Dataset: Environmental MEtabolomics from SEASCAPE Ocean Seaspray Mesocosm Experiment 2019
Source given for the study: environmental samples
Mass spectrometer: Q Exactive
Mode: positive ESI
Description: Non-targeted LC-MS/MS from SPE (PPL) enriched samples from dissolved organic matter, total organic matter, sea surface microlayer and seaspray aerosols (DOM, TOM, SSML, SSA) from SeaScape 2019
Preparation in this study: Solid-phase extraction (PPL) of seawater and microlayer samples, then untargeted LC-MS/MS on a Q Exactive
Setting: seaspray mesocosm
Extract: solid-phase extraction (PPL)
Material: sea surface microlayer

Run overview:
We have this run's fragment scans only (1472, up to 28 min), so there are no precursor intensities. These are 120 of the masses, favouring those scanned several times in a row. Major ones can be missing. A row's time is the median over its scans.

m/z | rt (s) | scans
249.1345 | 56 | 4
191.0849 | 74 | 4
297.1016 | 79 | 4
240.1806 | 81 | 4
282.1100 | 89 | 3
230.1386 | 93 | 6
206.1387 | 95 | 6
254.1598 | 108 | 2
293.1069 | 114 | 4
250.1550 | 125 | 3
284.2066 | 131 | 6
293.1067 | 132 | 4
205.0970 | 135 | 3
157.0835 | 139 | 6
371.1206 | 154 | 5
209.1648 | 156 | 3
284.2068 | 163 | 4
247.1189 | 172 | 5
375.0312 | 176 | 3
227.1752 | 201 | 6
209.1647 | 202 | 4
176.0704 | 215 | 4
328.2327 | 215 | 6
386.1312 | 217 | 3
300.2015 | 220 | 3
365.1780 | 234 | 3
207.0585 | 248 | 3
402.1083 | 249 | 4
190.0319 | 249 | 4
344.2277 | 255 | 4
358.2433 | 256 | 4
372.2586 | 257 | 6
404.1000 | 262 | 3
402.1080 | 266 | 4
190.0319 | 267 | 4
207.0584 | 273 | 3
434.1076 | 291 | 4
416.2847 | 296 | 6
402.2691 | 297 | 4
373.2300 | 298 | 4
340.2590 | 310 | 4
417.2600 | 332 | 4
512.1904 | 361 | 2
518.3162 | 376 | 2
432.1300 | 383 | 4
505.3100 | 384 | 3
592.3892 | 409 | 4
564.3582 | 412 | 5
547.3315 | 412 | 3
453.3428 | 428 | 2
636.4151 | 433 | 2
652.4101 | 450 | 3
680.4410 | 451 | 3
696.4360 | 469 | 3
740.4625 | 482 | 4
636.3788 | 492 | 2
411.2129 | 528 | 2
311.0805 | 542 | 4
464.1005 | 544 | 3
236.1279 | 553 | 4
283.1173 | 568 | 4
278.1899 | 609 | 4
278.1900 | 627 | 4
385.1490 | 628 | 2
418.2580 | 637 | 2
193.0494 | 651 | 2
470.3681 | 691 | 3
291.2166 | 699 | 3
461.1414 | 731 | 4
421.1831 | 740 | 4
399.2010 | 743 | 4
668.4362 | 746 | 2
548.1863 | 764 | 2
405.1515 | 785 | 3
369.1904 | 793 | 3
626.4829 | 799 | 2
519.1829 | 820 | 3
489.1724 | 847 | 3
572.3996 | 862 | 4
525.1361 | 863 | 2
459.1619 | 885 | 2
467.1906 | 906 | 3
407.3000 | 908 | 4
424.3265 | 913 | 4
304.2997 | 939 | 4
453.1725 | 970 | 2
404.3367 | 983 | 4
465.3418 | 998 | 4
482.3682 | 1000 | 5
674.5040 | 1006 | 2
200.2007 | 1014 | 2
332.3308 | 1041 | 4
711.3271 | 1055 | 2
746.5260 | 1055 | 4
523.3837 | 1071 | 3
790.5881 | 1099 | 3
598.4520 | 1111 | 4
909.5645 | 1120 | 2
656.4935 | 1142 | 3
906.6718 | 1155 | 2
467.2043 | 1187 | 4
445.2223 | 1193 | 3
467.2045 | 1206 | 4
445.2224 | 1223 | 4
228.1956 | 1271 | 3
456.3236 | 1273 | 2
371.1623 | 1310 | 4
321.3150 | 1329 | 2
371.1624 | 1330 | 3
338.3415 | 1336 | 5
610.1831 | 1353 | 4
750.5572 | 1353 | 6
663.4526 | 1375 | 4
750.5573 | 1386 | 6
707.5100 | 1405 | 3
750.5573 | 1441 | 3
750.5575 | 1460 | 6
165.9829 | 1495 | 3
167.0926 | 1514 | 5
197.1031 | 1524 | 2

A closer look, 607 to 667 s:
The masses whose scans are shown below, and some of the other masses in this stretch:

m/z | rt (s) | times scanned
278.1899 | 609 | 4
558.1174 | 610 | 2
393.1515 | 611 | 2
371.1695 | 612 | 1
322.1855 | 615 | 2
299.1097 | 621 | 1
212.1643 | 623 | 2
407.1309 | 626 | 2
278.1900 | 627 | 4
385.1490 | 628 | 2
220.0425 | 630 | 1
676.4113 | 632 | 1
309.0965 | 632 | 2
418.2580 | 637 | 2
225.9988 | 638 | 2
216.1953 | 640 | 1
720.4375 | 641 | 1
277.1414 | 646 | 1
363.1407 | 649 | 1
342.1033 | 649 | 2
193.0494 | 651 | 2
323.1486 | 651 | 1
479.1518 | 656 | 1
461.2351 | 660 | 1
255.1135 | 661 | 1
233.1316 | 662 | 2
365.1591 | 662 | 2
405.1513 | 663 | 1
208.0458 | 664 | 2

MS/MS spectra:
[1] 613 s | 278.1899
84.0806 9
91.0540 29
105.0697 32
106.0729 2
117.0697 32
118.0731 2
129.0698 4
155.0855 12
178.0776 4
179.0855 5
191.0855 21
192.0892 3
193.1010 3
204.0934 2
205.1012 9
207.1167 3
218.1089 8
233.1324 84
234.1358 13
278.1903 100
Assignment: Neutral formula C20H23N ([M+H]+); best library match Amitriptyline, SMILES CN(C)CCC=C1c2ccccc2CCc2ccccc21. (Benzenoids / Dibenzocycloheptenes).
Fragment ions:
- m/z 278.1903 precursor
- m/z 233.1324 C18H17+
- m/z 207.1167 C16H15+
- m/z 205.1012 C16H13+
- m/z 193.1010 C15H13+
- m/z 191.0855 C15H11+
- m/z 179.0855 C14H11+
- m/z 155.0855 C12H11+
- m/z 129.0698 C10H9+
- m/z 117.0697 C9H9+
- m/z 105.0697 C8H9+
- m/z 91.0540 C7H7+ benzyl/tropylium
- m/z 84.0806 C5H10N+

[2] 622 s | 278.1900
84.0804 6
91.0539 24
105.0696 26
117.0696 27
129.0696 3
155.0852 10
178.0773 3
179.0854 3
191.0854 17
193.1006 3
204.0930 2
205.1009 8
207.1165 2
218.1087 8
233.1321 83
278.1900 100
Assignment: [M+H]+ of Amitriptyline (C20H23N); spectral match. CN(C)CCC=C1c2ccccc2CCc2ccccc21. (Dibenzocycloheptenes).
Fragment ions:
- m/z 278.1900 precursor
- m/z 233.1321 C18H17+
- m/z 207.1165 C16H15+
- m/z 205.1009 C16H13+
- m/z 193.1006 C15H13+
- m/z 191.0854 C15H11+
- m/z 179.0854 C14H11+
- m/z 155.0852 C12H11+
- m/z 129.0696 C10H9+
- m/z 117.0696 C9H9+
- m/z 105.0696 C8H9+
- m/z 91.0539 C7H7+ benzyl/tropylium
- m/z 84.0804 C5H10N+

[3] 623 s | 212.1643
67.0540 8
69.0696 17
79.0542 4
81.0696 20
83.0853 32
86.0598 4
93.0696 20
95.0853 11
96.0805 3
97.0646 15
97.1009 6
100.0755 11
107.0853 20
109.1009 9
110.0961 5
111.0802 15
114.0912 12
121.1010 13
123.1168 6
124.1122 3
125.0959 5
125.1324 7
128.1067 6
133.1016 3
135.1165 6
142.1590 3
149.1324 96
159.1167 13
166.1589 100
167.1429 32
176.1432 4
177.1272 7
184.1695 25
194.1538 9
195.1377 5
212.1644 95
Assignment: Ion formula C12H22NO2+; adduct and structure open.
Fragment ions:
- m/z 212.1644 precursor
- m/z 195.1377 C12H19O2+
- m/z 194.1538 C12H20NO+
- m/z 184.1695 C11H22NO+
- m/z 177.1272 C12H17O+
- m/z 167.1429 C11H19O+
- m/z 166.1589 C11H20N+
- m/z 159.1167 C12H15+
- m/z 149.1324 C11H17+
- m/z 135.1165 C10H15+
- m/z 128.1067 C7H14NO+
- m/z 125.1324 C9H17+
- m/z 125.0959 C8H13O+
- m/z 123.1168 C9H15+
- m/z 121.1010 C9H13+
- m/z 114.0912 C6H12NO+
- m/z 111.0802 C7H11O+
- m/z 110.0961 C7H12N+
- m/z 109.1009 C8H13+
- m/z 107.0853 C8H11+
- m/z 100.0755 C5H10NO+
- m/z 97.1009 C7H13+
- m/z 97.0646 C6H9O+
- m/z 95.0853 C7H11+
- m/z 93.0696 C7H9+
- m/z 86.0598 C4H8NO+
- m/z 83.0853 C6H11+
- m/z 81.0696 C6H9+
- m/z 69.0696 C5H9+
- m/z 67.0540 C5H7+
Candidates, with the chance of each:
- azacyclotridecane-2,13-dione, O=C1CCCCCCCCCCC(=O)N1 as [M+H]+ (16%)
- 12-amino-12-oxododecanoic acid, NC(=O)CCCCCCCCCCC(=O)O as [M+H-H2O]+ (in silico) (9%)
- not listed (75%)

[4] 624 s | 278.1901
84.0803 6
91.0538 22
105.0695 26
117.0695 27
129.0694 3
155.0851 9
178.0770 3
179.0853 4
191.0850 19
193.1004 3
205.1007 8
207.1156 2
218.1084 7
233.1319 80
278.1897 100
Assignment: [M+H]+ of Amitriptyline (C20H23N); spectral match. CN(C)CCC=C1c2ccccc2CCc2ccccc21. Compound class: Benzenoids > Dibenzocycloheptenes.
Fragment ions:
- m/z 278.1897 precursor
- m/z 233.1319 C18H17+
- m/z 207.1156 C16H15+
- m/z 205.1007 C16H13+
- m/z 193.1004 C15H13+
- m/z 191.0850 C15H11+
- m/z 179.0853 C14H11+
- m/z 155.0851 C12H11+
- m/z 129.0694 C10H9+
- m/z 117.0695 C9H9+
- m/z 105.0695 C8H9+
- m/z 91.0538 C7H7+ benzyl/tropylium
- m/z 84.0803 C5H10N+

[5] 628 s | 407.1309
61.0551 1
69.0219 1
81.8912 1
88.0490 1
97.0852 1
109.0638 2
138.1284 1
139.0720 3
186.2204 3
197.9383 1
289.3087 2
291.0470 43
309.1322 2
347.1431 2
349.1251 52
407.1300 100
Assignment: Ion C18H24NaO9+, likely [M+Na]+ of C18H24O9; structure open. Class: Benzene and substituted derivatives.
Fragment ions:
- m/z 407.1300 precursor
- m/z 349.1251 C16H22NaO7+
- m/z 309.1322 C16H21O6+
- m/z 291.0470 C12H12NaO7+
- m/z 139.0720 C6H12NaO2+

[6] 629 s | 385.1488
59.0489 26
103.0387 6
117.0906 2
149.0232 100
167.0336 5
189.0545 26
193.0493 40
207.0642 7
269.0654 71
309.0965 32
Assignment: Elutes with scan 5, and together they fit one molecule, C18H24O9, as [M+Na]+ there and [M+H]+ here. That would make the ion C18H25O9+.
Fragment ions:
- m/z 309.0965 C15H17O7+
- m/z 269.0654 C12H13O7+
- m/z 207.0642 C11H11O4+
- m/z 193.0493 C10H9O4+
- m/z 189.0545 C11H9O3+
- m/z 167.0336 C8H7O4+
- m/z 149.0232 C8H5O3+
- m/z 103.0387 C4H7O3+
- m/z 59.0489 C3H7O+

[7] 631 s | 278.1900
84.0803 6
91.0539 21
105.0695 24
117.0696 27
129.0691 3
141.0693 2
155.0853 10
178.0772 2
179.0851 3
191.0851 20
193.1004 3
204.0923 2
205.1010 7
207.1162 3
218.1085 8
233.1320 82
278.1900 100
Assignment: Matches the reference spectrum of Amitriptyline. Formula C20H23N, ion [M+H]+, structure CN(C)CCC=C1c2ccccc2CCc2ccccc21. Compound class: Benzenoids > Dibenzocycloheptenes.
Fragment ions:
- m/z 278.1900 precursor
- m/z 233.1320 C18H17+
- m/z 218.1085 C17H14+•
- m/z 207.1162 C16H15+
- m/z 205.1010 C16H13+
- m/z 193.1004 C15H13+
- m/z 191.0851 C15H11+
- m/z 179.0851 C14H11+
- m/z 155.0853 C12H11+
- m/z 141.0693 C11H9+
- m/z 129.0691 C10H9+
- m/z 117.0696 C9H9+
- m/z 105.0695 C8H9+
- m/z 91.0539 C7H7+ benzyl/tropylium
- m/z 84.0803 C5H10N+

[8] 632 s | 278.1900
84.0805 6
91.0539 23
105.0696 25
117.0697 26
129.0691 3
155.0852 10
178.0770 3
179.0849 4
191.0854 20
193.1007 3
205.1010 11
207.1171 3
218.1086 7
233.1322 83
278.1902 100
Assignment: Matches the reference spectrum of Amitriptyline. Formula C20H23N, ion [M+H]+, structure CN(C)CCC=C1c2ccccc2CCc2ccccc21. Compound class: Benzenoids > Dibenzocycloheptenes.
Fragment ions:
- m/z 278.1902 precursor
- m/z 233.1322 C18H17+
- m/z 207.1171 C16H15+
- m/z 205.1010 C16H13+
- m/z 193.1007 C15H13+
- m/z 191.0854 C15H11+
- m/z 179.0849 C14H11+
- m/z 155.0852 C12H11+
- m/z 129.0691 C10H9+
- m/z 117.0697 C9H9+
- m/z 105.0696 C8H9+
- m/z 91.0539 C7H7+ benzyl/tropylium
- m/z 84.0805 C5H10N+

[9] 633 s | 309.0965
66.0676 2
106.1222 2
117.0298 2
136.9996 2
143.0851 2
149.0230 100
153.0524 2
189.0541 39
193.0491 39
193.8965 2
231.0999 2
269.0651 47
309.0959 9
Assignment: Ion formula C15H17O7+; adduct and structure open.
Fragment ions:
- m/z 309.0959 precursor
- m/z 269.0651 C12H13O7+
- m/z 193.0491 C10H9O4+
- m/z 189.0541 C11H9O3+
- m/z 149.0230 C8H5O3+

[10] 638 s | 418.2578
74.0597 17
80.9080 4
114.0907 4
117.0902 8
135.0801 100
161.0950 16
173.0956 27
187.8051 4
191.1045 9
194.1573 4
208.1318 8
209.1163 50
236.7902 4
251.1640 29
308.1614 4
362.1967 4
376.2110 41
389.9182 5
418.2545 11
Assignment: Ion C24H36NO5+, likely [M+H]+ of C24H35NO5; structure open. Class: Benzene and substituted derivatives.
Fragment ions:
- m/z 418.2545 precursor
- m/z 376.2110 C21H30NO5+
- m/z 251.1640 C15H23O3+
- m/z 209.1163 C12H17O3+
- m/z 208.1318 C12H18NO2+
- m/z 173.0956 C12H13O+
- m/z 161.0950 C11H13O+
- m/z 135.0801 C9H11O+
- m/z 117.0902 C6H13O2+
- m/z 114.0907 C6H12NO+
- m/z 74.0597 C3H8NO+
Candidates for C24H35NO5 [M+H]+, with the chance of each:
- CC(C)OCC(O)COc1ccc(C(C)(C)c2ccc(OCC(O)CN)cc2)cc1 (in silico) (14%)
- not listed (86%)

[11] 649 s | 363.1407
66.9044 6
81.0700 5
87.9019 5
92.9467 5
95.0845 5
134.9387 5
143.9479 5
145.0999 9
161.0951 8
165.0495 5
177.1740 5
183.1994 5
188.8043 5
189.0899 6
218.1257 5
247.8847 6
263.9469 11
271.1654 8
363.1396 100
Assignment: Tentative composition C17H24NaO7+. A better scan would help confirm this.

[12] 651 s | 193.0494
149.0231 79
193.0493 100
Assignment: Ion formula C10H9O4+; adduct and structure open.
Fragment ions:
- m/z 193.0493 precursor
- m/z 149.0231 C8H5O3+
Candidates, with the chance of each:
- 4-[(2-hydroxyethoxy)carbonyl]benzoic acid, O=C(O)c1ccc(C(=O)OCCO)cc1 as [M+H-H2O]+ (14%)
- 3,4-dihydro-2,5-benzodioxocine-1,6-dione, O=C1OCCOC(=O)c2ccccc21 as [M+H]+ (9%)
- 3,6-dioxabicyclo[6.3.1]dodeca-1(12),8,10-triene-2,7-dione, O=C1OCCOC(=O)c2cccc1c2 as [M+H]+ (7%)
- 3,6-dioxabicyclo[6.2.2]dodeca-1(10),8,11-triene-2,7-dione, O=C1OCCOC(=O)c2ccc1cc2 as [M+H]+ (5%)
- not listed (65%)

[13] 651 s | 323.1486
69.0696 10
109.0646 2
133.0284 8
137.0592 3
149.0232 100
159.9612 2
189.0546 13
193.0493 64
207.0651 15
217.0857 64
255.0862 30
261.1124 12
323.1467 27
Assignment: Ion C17H23O6+, likely [M+H]+ of C17H22O6; structure open. Class: Benzene and substituted derivatives.
Fragment ions:
- m/z 323.1467 precursor
- m/z 261.1124 C15H17O4+
- m/z 255.0862 C12H15O6+
- m/z 217.0857 C13H13O3+
- m/z 207.0651 C11H11O4+
- m/z 193.0493 C10H9O4+
- m/z 189.0546 C11H9O3+
- m/z 149.0232 C8H5O3+
- m/z 133.0284 C8H5O2+
- m/z 69.0696 C5H9+

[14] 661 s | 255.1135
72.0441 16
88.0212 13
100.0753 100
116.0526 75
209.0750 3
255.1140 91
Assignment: [M+Na]+ of C10H20N2O2S; best candidate, uncertain: diethylcarbamothioyl N,N-diethylcarbamate, CCN(CC)C(=O)OC(=S)N(CC)CC.
Fragment ions:
- m/z 255.1140 precursor
- m/z 116.0526 C5H10NS+
- m/z 100.0753 C5H10NO+
- m/z 88.0212 C3H6NS+
- m/z 72.0441 C3H6NO+

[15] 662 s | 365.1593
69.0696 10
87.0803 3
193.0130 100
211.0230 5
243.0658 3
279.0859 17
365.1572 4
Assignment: Tentative composition C19H25O7+.
Fragment ions:
- m/z 365.1572 precursor
- m/z 279.0859 C14H15O6+
- m/z 211.0230 C9H7O6+
- m/z 193.0130 C9H5O5+
- m/z 69.0696 C5H9+

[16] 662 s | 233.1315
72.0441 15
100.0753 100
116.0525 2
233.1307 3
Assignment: Appears at about the same time as scan 14, and together they fit one molecule, C10H20N2O2S, as [M+Na]+ there and [M+H]+ here. From this scan alone: Formula candidates: C10H21N2O2S+ 0.78. The first would be C10H20N2O2S as [M+H]+. Assuming C10H21N2O2S+: fragments: 100.0753 C5H10NO+, 72.0441 C3H6NO+.

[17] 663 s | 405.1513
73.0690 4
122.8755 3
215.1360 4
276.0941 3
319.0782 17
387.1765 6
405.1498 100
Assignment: Tentative composition C19H26NaO8+.

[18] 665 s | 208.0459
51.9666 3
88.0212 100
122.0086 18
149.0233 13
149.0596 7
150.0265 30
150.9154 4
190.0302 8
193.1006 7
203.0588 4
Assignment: Ion C7H14NO2S2+, likely [M+H]+ of C7H13NO2S2; structure open.
Fragment ions:
- m/z 122.0086 C3H8NS2+
- m/z 88.0212 C3H6NS+
Candidates for C7H13NO2S2 [M+H]+, with the chance of each:
- CC(CSC(=S)N(C)C)C(=O)O (in silico) (11%)
- 4-(dimethylcarbamothioylsulfanyl)butanoic acid, CN(C)C(=S)SCCCC(=O)O (8%)
- not listed (81%)

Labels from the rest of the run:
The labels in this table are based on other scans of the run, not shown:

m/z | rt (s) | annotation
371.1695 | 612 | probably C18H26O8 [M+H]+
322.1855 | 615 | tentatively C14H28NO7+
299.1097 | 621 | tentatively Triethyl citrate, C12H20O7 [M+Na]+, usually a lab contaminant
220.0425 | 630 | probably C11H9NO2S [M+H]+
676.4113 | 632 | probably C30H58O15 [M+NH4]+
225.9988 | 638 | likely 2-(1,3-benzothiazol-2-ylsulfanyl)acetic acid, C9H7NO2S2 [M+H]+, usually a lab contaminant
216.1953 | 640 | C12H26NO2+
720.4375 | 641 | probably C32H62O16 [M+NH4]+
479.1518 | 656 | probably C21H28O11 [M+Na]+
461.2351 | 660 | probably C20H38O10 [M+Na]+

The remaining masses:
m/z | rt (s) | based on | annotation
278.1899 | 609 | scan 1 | putatively Amitriptyline, C20H23N [M+H]+
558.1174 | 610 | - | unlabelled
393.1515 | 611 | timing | probably [M+Na]+ of the molecule that gives 371.1695 (C18H26O8)
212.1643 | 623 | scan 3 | C12H22NO2+
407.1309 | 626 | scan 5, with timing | probably [M+Na]+ of the molecule that gives 385.1490 (C18H24O9)
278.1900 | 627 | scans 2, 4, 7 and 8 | putatively Amitriptyline, C20H23N [M+H]+
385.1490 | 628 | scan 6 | probably C18H24O9 [M+H]+
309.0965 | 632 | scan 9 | C15H17O7+
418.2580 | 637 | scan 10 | probably C24H35NO5 [M+H]+
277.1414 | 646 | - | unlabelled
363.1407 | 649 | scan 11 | tentatively C17H24NaO7+
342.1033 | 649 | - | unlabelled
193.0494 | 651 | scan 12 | C10H9O4+
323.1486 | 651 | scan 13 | probably C17H22O6 [M+H]+
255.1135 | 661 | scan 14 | tentatively diethylcarbamothioyl N,N-diethylcarbamate, C10H20N2O2S [M+Na]+
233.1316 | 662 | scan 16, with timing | probably [M+H]+ of the molecule that gives 255.1135 (tentatively diethylcarbamothioyl N,N-diethylcarbamate)
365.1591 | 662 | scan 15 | tentatively C19H25O7+
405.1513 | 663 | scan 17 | tentatively C19H26NaO8+
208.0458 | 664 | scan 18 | probably C7H13NO2S2 [M+H]+

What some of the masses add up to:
- At 612 s, 2 masses probably come from one molecule, C18H26O8: 371.1695 [M+H]+ and 393.1515 [M+Na]+.
- At 628 s, 2 masses probably come from one molecule, C18H24O9: 385.1490 [M+H]+ and 407.1309 [M+Na]+.
- At 661 s, 2 masses probably come from one molecule, tentatively diethylcarbamothioyl N,N-diethylcarbamate (C10H20N2O2S): 255.1135 [M+Na]+ and 233.1316 [M+H]+.